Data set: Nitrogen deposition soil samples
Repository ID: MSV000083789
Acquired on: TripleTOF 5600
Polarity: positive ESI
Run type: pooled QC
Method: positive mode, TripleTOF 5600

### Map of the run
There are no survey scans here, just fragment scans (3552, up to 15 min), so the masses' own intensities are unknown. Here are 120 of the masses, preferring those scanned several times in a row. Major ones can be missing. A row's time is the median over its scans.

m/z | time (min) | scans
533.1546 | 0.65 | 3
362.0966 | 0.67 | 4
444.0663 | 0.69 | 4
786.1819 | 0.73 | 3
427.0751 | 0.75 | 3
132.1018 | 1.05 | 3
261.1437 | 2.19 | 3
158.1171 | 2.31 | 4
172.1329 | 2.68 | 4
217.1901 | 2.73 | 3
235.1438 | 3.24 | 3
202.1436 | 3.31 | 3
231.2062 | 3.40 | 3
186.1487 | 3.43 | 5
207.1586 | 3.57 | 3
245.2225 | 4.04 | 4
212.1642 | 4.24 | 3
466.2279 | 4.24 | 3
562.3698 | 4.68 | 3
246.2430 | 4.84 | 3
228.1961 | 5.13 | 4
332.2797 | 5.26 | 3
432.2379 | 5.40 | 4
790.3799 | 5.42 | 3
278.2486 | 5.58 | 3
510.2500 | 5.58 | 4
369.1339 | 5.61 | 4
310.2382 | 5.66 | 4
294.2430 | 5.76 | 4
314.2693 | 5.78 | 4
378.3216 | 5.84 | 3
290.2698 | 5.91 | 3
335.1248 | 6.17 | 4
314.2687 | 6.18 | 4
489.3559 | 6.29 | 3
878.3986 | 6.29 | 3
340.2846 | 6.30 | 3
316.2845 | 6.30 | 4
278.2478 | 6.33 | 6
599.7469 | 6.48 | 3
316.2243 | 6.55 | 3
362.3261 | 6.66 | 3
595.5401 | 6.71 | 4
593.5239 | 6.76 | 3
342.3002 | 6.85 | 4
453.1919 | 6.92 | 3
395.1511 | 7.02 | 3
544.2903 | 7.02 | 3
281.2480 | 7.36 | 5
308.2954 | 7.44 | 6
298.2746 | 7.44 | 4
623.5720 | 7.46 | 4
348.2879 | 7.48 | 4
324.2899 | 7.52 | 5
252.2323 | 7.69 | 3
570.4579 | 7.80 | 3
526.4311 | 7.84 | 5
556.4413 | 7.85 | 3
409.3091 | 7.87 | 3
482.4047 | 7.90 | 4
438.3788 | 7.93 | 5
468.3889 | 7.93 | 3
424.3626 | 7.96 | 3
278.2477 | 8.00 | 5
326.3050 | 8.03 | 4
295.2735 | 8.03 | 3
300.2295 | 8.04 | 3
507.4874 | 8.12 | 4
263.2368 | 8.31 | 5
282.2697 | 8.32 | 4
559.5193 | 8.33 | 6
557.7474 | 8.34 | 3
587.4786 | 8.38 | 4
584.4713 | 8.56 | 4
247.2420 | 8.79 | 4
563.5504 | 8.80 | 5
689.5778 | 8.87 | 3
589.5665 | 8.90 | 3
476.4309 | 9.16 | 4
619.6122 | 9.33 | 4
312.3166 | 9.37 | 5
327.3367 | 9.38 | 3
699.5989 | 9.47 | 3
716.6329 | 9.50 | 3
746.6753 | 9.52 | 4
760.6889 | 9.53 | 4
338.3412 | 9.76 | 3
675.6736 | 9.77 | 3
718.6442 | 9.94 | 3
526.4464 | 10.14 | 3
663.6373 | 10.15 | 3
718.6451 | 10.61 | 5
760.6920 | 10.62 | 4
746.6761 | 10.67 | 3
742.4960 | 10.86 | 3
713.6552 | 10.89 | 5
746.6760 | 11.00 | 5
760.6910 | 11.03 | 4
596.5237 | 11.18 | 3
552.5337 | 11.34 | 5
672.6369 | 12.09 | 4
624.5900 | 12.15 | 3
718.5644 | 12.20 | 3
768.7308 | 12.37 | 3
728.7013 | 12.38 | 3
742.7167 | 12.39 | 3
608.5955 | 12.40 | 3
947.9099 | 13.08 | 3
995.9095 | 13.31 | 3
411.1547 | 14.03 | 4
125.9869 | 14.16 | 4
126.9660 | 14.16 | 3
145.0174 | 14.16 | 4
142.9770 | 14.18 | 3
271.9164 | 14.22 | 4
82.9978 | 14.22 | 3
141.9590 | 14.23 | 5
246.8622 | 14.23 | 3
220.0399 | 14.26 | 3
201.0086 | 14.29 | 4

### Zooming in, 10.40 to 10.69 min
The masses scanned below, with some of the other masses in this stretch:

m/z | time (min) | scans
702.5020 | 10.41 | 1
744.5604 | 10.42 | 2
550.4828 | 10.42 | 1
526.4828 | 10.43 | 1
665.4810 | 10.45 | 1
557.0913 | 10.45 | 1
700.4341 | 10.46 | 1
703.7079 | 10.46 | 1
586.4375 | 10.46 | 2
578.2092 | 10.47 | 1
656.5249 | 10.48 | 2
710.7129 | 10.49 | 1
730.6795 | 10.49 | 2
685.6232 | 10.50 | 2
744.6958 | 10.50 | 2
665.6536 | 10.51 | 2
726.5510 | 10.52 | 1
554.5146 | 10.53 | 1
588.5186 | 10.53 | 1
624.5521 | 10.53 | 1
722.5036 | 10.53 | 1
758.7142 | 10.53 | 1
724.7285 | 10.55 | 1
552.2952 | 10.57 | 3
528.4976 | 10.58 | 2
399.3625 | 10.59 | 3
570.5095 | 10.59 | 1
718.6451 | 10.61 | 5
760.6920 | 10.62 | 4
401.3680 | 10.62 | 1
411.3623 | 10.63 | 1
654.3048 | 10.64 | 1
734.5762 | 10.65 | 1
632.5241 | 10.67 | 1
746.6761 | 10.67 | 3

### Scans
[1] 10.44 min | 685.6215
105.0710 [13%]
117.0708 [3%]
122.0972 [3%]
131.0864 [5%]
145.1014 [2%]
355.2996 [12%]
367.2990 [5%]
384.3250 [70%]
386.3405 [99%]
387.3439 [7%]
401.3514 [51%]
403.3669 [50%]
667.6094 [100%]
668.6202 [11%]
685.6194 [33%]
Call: Best ion formula, uncertain: C44H81N2O3+. (p = 0.59).
Structure candidates for C44H80N2O3 [M+H]+, most likely first: 0.26 CCCCCCCCCCCCCCCCCC(=O)NCc1cccc(CNC(=O)CCCCCCCCCCC(O)CCCCCC)c1; 0.74 not listed
Peak formulas, by exact mass: 105.0710 = C8H9+; 131.0864 = C10H11+; 355.2996 = C25H39O+; 384.3250 = C26H42NO+; 386.3405 = C26H44NO+; 401.3514 = C26H45N2O+; 403.3669 = C26H47N2O+; 667.6094 = C44H79N2O2+ (loss of H2O); 685.6194 = C44H81N2O3+ (precursor)

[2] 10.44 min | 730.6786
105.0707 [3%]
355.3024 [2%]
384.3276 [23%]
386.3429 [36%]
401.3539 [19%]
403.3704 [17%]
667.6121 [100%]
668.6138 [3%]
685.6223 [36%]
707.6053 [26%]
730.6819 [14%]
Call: Precursor loses C2H7N to 685.6223. Formula candidates: C46H88N3O3+ 0.44. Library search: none.

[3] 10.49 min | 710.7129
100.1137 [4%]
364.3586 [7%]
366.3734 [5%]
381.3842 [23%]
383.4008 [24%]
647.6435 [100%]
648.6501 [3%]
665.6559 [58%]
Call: Precursor loses C2H7N to 665.6559. Formula candidates: C49H92NO+ 0.26. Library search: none.

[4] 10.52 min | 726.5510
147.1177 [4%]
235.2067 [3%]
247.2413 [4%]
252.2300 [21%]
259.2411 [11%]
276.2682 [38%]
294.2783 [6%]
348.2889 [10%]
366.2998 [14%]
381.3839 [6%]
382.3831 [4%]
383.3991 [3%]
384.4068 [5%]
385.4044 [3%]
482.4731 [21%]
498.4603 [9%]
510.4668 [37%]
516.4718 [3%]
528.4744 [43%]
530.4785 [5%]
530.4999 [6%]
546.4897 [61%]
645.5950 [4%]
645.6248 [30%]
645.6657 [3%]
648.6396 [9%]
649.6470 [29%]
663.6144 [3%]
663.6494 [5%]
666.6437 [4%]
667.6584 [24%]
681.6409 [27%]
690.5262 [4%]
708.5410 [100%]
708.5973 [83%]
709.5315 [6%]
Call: C41H76NO9+; most likely C41H75NO9 as [M+H]+. No structure assigned. (p = 0.96).
Peak formulas, by exact mass: 252.2300 = C16H30NO+; 259.2411 = C19H31+; 276.2682 = C19H34N+; 294.2783 = C19H36NO+; 348.2889 = C22H38NO2+; 366.2998 = C22H40NO3+; 482.4731 = C34H60N+; 546.4897 = C35H64NO3+; 708.5410 = C41H74NO8+ (loss of H2O); 709.5315 = C41H73O9+ (loss of NH3)

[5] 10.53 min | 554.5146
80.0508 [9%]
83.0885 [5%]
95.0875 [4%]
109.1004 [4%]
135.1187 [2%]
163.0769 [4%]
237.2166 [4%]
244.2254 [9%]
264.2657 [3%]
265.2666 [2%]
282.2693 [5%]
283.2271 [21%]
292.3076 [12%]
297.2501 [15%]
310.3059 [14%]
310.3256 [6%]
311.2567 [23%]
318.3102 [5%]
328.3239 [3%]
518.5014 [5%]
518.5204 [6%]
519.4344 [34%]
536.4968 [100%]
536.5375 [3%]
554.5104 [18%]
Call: Best ion formula, uncertain: C34H68NO4+. This scan alone may not settle the call.

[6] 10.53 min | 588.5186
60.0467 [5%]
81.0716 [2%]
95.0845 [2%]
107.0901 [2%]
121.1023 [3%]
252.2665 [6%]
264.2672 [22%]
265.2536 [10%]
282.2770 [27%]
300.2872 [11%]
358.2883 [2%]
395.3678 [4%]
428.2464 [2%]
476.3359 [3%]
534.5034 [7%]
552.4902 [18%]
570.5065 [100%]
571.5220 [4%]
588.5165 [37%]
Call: Tentatively the lipid Cer 34:0;O5 (C34H69NO6, [M+H]+). (p = 0.78).
Peak formulas, by exact mass: 252.2665 = C17H34N+; 264.2672 = C18H34N+; 265.2536 = C18H33O+; 282.2770 = C18H36NO+; 300.2872 = C18H38NO2+; 570.5065 = C34H68NO5+ (loss of H2O); 588.5165 = C34H70NO6+ (precursor)

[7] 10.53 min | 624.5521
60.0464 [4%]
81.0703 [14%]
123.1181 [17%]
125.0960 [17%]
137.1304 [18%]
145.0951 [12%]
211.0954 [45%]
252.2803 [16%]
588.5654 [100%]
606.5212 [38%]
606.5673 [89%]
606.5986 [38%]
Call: Low-mass fragments fit 123.1181 C9H15+, 81.0703 C6H9+. Formula: undetermined. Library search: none.

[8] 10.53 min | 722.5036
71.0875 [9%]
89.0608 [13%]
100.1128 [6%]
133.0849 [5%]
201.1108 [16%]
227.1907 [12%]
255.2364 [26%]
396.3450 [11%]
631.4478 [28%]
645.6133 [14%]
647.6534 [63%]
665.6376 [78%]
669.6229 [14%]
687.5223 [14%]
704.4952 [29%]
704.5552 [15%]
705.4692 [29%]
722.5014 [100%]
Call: Best ion formula, uncertain: C37H72NO12+. The call may need more than this one scan.

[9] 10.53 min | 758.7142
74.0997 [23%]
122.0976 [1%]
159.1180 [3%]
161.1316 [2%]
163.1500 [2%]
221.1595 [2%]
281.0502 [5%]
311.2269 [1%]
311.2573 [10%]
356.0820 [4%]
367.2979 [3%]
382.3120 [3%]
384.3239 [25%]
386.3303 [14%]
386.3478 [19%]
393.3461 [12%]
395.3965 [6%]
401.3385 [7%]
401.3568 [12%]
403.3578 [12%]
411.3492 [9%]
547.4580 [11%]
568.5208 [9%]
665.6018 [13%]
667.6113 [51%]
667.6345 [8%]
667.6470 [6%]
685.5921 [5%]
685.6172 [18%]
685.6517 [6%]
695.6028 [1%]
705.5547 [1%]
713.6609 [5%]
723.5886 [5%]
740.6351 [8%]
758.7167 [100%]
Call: Precursor loses C3H9NO2 to 667.6470. Low-mass fragments fit 159.1180 C12H15+. Formula: undetermined. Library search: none.

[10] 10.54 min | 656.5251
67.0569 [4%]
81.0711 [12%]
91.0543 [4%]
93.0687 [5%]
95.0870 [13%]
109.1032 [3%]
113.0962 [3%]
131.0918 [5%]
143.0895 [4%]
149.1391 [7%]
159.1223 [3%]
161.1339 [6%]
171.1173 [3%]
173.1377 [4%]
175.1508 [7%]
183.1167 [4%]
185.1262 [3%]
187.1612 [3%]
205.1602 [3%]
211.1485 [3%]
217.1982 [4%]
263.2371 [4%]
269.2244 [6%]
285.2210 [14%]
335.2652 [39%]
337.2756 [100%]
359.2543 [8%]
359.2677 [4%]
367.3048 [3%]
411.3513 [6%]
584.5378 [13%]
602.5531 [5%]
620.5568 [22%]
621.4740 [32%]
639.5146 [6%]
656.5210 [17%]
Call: Ion formula C41H70NO5+; adduct and structure open. (p = 0.97). Likely class: Glycerolipids.
Peak formulas, by exact mass: 81.0711 = C6H9+; 93.0687 = C7H9+; 95.0870 = C7H11+; 161.1339 = C12H17+; 183.1167 = C14H15+; 269.2244 = C20H29+; 285.2210 = C20H29O+; 337.2756 = C21H37O3+; 584.5378 = C39H70NO2+ (loss of C2O3); 656.5210 = C41H70NO5+ (precursor)

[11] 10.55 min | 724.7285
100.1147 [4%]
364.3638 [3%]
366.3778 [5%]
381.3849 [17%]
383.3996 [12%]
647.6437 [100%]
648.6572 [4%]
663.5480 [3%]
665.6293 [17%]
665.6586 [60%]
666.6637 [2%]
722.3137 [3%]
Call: Precursor loses C3H9N to 665.6586. Formula candidates: C50H94NO+ 0.21. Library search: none.

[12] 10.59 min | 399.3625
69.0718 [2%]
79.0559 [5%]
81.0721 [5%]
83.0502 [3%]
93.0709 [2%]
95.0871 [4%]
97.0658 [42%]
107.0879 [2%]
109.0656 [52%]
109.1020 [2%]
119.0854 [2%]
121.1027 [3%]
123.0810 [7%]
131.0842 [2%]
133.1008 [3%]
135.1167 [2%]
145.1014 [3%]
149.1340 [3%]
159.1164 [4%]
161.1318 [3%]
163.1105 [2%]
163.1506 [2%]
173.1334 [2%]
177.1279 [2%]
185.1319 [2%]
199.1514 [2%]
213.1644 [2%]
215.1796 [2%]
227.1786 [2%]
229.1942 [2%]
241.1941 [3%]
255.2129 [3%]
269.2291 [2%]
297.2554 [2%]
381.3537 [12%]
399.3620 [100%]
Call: Ion formula C28H47O+; adduct and structure open. (p = 1.00). Likely class: Steroids and steroid derivatives.
Peak formulas, by exact mass: 83.0502 = C5H7O+; 93.0709 = C7H9+; 95.0871 = C7H11+; 97.0658 = C6H9O+; 109.0656 = C7H9O+; 121.1027 = C9H13+; 123.0810 = C8H11O+; 133.1008 = C10H13+; 135.1167 = C10H15+; 145.1014 = C11H13+; 149.1340 = C11H17+; 159.1164 = C12H15+; 161.1318 = C12H17+; 163.1105 = C11H15O+; 173.1334 = C13H17+; 177.1279 = C12H17O+; 213.1644 = C16H21+; 227.1786 = C17H23+; 241.1941 = C18H25+; 255.2129 = C19H27+; 269.2291 = C20H29+; 381.3537 = C28H45+ (loss of H2O); 399.3620 = C28H47O+ (precursor)

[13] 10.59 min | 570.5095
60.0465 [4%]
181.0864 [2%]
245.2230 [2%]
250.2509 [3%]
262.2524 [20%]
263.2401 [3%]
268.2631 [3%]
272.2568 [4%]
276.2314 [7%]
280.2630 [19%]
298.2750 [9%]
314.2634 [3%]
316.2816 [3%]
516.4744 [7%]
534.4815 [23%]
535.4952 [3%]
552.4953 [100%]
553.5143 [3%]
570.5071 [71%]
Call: Ion formula C34H68NO5+; adduct and structure open. (p = 1.00). Likely class: Sphingolipids.
Peak formulas, by exact mass: 262.2524 = C18H32N+; 272.2568 = C16H34NO2+; 276.2314 = C18H30NO+; 280.2630 = C18H34NO+; 298.2750 = C18H36NO2+; 552.4953 = C34H66NO4+ (loss of H2O); 570.5071 = C34H68NO5+ (precursor)

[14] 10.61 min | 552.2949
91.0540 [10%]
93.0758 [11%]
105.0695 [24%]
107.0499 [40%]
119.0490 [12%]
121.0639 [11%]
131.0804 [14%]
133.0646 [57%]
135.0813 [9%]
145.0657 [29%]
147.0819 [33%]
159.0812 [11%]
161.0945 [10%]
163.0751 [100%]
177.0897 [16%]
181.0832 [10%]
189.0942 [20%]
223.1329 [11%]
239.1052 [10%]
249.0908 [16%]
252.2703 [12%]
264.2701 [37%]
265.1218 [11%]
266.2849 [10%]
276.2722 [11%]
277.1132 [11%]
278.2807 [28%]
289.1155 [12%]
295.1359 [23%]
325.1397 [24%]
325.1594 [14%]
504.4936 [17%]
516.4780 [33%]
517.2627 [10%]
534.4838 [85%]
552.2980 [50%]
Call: Best ion formula, uncertain: C32H42NO7+. This scan alone may not settle the call. (p = 0.79).
Peak formulas, by exact mass: 91.0540 = C7H7+; 105.0695 = C8H9+; 107.0499 = C7H7O+; 119.0490 = C8H7O+; 121.0639 = C8H9O+; 133.0646 = C9H9O+; 135.0813 = C9H11O+; 145.0657 = C10H9O+; 147.0819 = C10H11O+; 159.0812 = C11H11O+; 163.0751 = C10H11O2+; 177.0897 = C11H13O2+; 223.1329 = C13H19O3+; 239.1052 = C16H15O2+; 249.0908 = C17H13O2+; 252.2703 = C17H34N+; 264.2701 = C18H34N+; 265.1218 = C18H17O2+; 517.2627 = C32H37O6+ (loss of H2O + NH3); 552.2980 = C32H42NO7+ (precursor)

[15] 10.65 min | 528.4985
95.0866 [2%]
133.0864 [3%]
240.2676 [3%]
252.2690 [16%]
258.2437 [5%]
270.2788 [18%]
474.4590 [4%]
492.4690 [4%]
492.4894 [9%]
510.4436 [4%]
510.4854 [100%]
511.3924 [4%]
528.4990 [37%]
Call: Tentatively the lipid Cer 32:0;O3 (C32H65NO4, [M+H]+). (p = 0.59).
Peak formulas, by exact mass: 252.2690 = C17H34N+; 258.2437 = C15H32NO2+; 270.2788 = C17H36NO+; 510.4854 = C32H64NO3+ (loss of H2O); 528.4990 = C32H66NO4+ (precursor)

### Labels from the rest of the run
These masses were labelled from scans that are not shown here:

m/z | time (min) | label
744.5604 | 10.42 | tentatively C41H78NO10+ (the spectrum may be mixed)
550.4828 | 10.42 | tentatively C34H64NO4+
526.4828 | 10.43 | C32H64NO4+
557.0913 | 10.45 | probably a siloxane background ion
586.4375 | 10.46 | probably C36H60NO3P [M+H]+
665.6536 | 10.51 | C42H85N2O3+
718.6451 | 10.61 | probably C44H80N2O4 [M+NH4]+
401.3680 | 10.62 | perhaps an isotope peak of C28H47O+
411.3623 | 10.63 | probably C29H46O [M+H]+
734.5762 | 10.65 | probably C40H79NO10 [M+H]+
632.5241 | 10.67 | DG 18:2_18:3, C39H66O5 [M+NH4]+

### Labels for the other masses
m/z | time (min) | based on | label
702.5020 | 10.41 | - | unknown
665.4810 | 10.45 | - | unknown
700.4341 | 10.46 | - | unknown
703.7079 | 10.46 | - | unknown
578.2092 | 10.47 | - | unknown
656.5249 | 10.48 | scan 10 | C41H70NO5+
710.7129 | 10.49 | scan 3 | unknown
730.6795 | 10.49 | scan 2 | unknown
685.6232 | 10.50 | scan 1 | tentatively C44H81N2O3+
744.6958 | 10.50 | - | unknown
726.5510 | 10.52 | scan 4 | probably C41H75NO9 [M+H]+
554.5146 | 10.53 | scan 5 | tentatively C34H68NO4+
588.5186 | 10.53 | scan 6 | tentatively Cer 34:0;O5, C34H69NO6 [M+H]+
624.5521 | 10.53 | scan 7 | unknown
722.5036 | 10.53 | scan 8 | tentatively C37H72NO12+
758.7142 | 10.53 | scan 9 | unknown
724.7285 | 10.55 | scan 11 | unknown
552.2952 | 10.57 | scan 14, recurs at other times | tentatively C32H42NO7+ (perhaps background, or a peak's tail)
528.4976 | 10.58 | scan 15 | tentatively Cer 32:0;O3, C32H65NO4 [M+H]+
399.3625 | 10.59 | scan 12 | C28H47O+
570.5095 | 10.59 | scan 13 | C34H68NO5+
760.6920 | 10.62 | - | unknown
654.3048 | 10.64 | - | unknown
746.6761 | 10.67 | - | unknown